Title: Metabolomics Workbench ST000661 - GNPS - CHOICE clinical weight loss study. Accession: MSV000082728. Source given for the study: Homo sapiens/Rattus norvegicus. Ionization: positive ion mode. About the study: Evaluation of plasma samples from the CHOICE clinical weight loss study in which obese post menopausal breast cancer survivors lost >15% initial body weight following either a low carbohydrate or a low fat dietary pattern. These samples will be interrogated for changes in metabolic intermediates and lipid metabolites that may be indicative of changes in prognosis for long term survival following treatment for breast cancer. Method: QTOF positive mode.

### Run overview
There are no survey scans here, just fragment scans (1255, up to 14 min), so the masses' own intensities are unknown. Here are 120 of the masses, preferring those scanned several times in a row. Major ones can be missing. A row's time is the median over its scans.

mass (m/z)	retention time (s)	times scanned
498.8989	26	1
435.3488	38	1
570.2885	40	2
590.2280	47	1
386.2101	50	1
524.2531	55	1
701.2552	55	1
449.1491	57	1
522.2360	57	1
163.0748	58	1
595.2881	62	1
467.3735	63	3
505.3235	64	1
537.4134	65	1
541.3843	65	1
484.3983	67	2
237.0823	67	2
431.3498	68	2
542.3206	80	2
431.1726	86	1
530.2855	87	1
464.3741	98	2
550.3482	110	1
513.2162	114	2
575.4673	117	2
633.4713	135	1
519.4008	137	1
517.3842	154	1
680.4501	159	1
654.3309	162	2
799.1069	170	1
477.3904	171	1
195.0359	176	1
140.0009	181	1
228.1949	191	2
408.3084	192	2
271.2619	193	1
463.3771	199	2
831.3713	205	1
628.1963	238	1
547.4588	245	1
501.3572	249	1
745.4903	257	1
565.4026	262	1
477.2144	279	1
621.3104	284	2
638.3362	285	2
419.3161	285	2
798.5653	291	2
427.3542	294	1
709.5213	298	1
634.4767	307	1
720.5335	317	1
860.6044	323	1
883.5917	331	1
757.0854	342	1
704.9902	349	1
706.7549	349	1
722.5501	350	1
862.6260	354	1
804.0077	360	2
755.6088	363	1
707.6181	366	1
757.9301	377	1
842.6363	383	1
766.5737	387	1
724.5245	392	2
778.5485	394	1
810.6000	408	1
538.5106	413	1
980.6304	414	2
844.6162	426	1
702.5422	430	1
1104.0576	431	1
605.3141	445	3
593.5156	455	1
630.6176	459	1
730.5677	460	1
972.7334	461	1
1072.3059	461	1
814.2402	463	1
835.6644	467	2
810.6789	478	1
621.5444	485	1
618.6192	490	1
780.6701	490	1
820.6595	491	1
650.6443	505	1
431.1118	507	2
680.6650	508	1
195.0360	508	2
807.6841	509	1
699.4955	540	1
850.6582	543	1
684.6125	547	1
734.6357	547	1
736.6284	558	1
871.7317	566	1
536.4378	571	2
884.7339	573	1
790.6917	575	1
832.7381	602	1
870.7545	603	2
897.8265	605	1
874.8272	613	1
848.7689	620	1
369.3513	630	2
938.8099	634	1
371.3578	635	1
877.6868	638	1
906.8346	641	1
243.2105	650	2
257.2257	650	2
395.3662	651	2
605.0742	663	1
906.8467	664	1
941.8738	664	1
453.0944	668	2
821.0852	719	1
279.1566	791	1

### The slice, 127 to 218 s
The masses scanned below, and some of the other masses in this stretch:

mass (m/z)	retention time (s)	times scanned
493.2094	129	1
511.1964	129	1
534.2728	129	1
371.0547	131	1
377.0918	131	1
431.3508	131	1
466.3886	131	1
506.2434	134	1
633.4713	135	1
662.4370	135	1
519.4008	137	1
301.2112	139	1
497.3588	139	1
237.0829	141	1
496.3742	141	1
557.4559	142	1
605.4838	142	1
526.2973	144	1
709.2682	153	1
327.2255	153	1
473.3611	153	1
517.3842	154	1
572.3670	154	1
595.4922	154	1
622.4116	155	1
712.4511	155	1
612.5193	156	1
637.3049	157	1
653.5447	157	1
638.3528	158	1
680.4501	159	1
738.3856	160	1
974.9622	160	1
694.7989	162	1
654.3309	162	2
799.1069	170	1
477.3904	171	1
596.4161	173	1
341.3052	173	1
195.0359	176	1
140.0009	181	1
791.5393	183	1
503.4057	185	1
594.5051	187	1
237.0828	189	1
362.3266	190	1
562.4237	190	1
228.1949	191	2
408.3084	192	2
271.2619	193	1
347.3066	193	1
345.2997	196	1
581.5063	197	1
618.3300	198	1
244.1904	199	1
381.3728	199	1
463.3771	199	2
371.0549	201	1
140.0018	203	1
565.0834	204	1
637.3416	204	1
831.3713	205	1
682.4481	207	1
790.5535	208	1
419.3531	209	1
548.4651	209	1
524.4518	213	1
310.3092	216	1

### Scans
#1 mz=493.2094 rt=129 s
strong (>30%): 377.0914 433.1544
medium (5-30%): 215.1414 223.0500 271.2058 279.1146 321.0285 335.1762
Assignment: Candidate ion formulas, none certain: C29H30N2NaO4+, score 0.12. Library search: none.

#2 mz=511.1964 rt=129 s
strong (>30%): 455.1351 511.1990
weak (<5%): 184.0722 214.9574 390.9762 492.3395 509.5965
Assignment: Ion formula probably C23H38NaO7P2+. This ion alone may not settle the call.
Fragment ions: 511.1990: C23H38NaO7P2+ (precursor); 455.1351: C19H30NaO7P2+ (C4H8 lost)

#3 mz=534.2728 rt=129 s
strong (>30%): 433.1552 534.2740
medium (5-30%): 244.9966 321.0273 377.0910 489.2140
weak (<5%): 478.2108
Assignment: Candidate ion formulas, none certain: C25H44NO9S+, score 0.32. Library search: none.

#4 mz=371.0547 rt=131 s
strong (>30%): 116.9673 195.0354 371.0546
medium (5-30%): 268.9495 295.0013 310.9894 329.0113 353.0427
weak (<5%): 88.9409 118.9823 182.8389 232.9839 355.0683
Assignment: Likely metal adduct ion.

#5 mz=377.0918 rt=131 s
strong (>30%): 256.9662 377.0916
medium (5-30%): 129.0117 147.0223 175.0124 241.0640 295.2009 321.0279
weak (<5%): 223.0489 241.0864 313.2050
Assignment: Probably not a sample metabolite as such: iron adduct ion, FeC17H23NO5+. This scan alone may not settle the call.

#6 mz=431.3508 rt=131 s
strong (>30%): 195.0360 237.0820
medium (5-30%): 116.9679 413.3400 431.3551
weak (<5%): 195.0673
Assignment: Ion formula probably C28H47O3+. This scan alone may not settle the call. Much of the strong signal is not assigned to this ion.

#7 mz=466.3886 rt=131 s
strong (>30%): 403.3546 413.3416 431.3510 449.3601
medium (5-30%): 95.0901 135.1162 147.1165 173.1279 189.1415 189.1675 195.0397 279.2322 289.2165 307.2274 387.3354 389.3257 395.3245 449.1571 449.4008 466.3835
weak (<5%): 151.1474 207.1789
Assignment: Ion formula probably C28H52NO4+. This ion alone may not settle the call.

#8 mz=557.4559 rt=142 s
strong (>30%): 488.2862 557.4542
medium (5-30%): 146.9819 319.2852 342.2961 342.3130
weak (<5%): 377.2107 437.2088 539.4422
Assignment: Ion formula probably C36H61O4+. This ion alone may not settle the call.

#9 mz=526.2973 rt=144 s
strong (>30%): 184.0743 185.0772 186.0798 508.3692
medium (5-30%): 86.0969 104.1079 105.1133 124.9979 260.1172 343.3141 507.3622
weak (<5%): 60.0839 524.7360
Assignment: Low-mass fragments fit 105.1133 C3H13N4+, 86.0969 C5H12N+. No formula scored well. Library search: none.

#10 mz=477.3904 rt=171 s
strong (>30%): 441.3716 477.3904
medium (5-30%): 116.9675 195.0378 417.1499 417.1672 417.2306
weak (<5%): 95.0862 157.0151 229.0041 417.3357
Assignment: Neutral losses: 2 H2O to 441.3716. Low-mass fragments fit 95.0862 C7H11+. No formula scored well. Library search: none.

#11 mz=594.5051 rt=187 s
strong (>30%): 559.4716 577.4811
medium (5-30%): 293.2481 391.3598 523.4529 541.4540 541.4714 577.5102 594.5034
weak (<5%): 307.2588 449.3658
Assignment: Ion C36H68NO5+, likely [M+NH4]+ of C36H64O5; structure open.
Fragment ions: 594.5034: C36H68NO5+ (precursor); 577.4811: C36H65O5+ (NH3 lost); 559.4716: C36H63O4+ (H2O + NH3 lost); 523.4529: C36H59O2+; 293.2481: C19H33O2+

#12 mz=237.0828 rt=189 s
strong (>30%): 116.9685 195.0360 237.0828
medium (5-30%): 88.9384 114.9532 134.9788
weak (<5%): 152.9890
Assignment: Likely inorganic or metal-containing ion.

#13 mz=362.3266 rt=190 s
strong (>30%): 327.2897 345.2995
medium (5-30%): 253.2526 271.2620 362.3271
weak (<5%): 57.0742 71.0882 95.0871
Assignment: Probably MG 17:0, C20H40O4, as [M+NH4]+.
Fragment ions: 362.3271: C20H44NO4+ (precursor); 345.2995: C20H41O4+ (NH3 lost); 327.2897: C20H39O3+ (H2O + NH3 lost); 253.2526: C17H33O+

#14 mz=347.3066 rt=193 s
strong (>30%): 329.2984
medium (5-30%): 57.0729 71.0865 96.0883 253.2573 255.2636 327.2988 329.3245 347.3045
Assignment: Candidate ion formulas, none certain: C21H44ClO+, score 0.14. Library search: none.

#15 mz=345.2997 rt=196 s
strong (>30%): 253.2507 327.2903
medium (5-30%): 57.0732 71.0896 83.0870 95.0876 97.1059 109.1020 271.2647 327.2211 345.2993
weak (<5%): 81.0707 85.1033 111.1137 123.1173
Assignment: A weak lead: MG 17:0, C20H40O4, [M+H]+. This scan alone may not settle the call.
Fragment ions: 345.2993: C20H41O4+ (precursor); 327.2903: C20H39O3+ (H2O lost); 271.2647: C17H35O2+ (C3H6O2 lost); 123.1173: C9H15+; 109.1020: C8H13+

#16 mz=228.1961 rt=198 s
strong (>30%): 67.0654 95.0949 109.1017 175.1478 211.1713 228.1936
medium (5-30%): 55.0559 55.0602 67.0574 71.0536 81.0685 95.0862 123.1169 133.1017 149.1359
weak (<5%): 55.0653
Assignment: Low-mass fragments fit 123.1169 C9H15+, 109.1017 C8H13+, 95.0862 C7H11+. No formula scored well. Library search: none.

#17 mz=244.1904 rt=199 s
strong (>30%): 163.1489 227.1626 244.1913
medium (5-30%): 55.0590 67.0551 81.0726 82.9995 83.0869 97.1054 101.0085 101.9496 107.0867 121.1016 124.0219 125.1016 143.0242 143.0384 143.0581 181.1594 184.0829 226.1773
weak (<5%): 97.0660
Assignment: Composition C13H26NO3+; not identified further. This ion alone may not settle the call.

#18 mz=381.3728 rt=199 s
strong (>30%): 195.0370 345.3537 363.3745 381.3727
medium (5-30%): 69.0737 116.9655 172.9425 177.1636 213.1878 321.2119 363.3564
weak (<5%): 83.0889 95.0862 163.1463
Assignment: Ion formula probably C25H49O2+. This scan alone may not settle the call.

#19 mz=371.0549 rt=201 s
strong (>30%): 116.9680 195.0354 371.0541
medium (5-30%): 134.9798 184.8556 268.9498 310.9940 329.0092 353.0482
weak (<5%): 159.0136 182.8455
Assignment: Likely metal adduct ion.

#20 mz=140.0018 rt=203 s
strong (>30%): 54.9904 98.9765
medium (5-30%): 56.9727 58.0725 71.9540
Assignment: Likely inorganic or metal-containing ion.

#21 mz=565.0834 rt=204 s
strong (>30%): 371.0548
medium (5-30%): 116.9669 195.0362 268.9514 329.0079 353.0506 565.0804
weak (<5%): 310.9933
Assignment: Candidate ion formulas, none certain: C16H27N2O16P2+, score 0.17. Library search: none.

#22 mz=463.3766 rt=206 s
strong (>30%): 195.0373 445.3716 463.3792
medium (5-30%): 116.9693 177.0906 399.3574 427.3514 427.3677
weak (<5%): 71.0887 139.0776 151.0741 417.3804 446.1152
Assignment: Composition C29H51O4+; not identified further. This scan alone may not settle the call.

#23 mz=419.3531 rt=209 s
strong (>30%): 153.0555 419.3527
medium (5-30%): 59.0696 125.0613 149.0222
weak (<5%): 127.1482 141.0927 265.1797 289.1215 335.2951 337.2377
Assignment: Low-mass fragments fit 153.0555 C8H9O3+, 127.1482 C9H19+. No formula scored well. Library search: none.

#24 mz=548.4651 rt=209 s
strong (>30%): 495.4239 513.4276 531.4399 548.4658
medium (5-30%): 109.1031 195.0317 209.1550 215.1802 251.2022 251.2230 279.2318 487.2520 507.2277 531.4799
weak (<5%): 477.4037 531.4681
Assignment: Neutral losses: NH3 to 531.4399, H2O + NH3 to 513.4276. No formula scored well. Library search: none.

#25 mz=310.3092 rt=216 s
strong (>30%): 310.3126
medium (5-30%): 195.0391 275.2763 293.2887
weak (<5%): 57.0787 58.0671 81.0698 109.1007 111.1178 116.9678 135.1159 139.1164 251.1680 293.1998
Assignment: Low-mass fragments fit 109.1007 C8H13+, 81.0698 C6H9+. No formula scored well. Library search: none.

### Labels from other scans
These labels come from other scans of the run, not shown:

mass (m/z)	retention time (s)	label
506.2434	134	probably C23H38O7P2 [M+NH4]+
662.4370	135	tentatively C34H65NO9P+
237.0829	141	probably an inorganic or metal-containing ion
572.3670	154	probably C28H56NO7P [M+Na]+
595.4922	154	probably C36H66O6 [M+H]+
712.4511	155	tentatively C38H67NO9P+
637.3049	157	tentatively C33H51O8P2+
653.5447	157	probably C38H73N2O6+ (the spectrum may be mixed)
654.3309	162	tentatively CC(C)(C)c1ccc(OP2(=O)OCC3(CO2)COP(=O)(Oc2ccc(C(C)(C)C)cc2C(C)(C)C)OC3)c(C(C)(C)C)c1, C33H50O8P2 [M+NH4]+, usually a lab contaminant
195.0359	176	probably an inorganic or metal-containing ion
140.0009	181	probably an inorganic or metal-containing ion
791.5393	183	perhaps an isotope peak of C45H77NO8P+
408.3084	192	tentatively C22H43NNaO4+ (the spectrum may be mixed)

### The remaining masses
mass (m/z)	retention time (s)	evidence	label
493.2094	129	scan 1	unknown
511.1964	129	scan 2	tentatively C23H38NaO7P2+
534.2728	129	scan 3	unknown
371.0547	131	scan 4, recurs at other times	probably a metal adduct ion (perhaps background, or a peak's tail)
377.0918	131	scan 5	probably an iron adduct ion
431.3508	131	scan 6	tentatively C28H47O3+ (the spectrum may be mixed)
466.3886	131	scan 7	tentatively C28H52NO4+
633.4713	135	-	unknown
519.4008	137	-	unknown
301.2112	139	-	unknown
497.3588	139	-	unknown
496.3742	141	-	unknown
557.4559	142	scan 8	tentatively C36H61O4+
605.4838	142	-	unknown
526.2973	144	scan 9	unknown
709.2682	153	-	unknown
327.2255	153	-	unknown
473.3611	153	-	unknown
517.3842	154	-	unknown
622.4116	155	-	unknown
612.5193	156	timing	probably [M+NH4]+ of the molecule that gives 595.4922 (C36H66O6)
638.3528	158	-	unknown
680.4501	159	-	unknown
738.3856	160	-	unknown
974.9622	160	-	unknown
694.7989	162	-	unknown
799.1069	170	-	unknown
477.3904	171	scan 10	unknown
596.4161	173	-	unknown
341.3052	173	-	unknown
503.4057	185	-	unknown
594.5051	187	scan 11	probably C36H64O5 [M+NH4]+
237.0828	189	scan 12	probably an inorganic or metal-containing ion
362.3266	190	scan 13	likely MG 17:0, C20H40O4 [M+NH4]+
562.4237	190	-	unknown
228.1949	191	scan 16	unknown
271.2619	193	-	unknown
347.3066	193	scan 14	unknown
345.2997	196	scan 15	tentatively MG 17:0, C20H40O4 [M+H]+
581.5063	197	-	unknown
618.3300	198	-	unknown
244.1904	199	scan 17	probably C13H26NO3+
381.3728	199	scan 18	tentatively C25H49O2+
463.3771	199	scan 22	probably C29H51O4+
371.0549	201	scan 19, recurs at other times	probably a metal adduct ion (perhaps background, or a peak's tail)
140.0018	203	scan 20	probably an inorganic or metal-containing ion
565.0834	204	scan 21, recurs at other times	unknown (perhaps background, or a peak's tail)
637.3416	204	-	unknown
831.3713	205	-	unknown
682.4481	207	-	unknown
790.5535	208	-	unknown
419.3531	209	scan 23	unknown
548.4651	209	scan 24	unknown
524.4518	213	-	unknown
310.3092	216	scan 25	unknown

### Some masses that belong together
- At 154 s, 2 masses probably come from one molecule, C36H66O6: 595.4922 [M+H]+ and 612.5193 [M+NH4]+.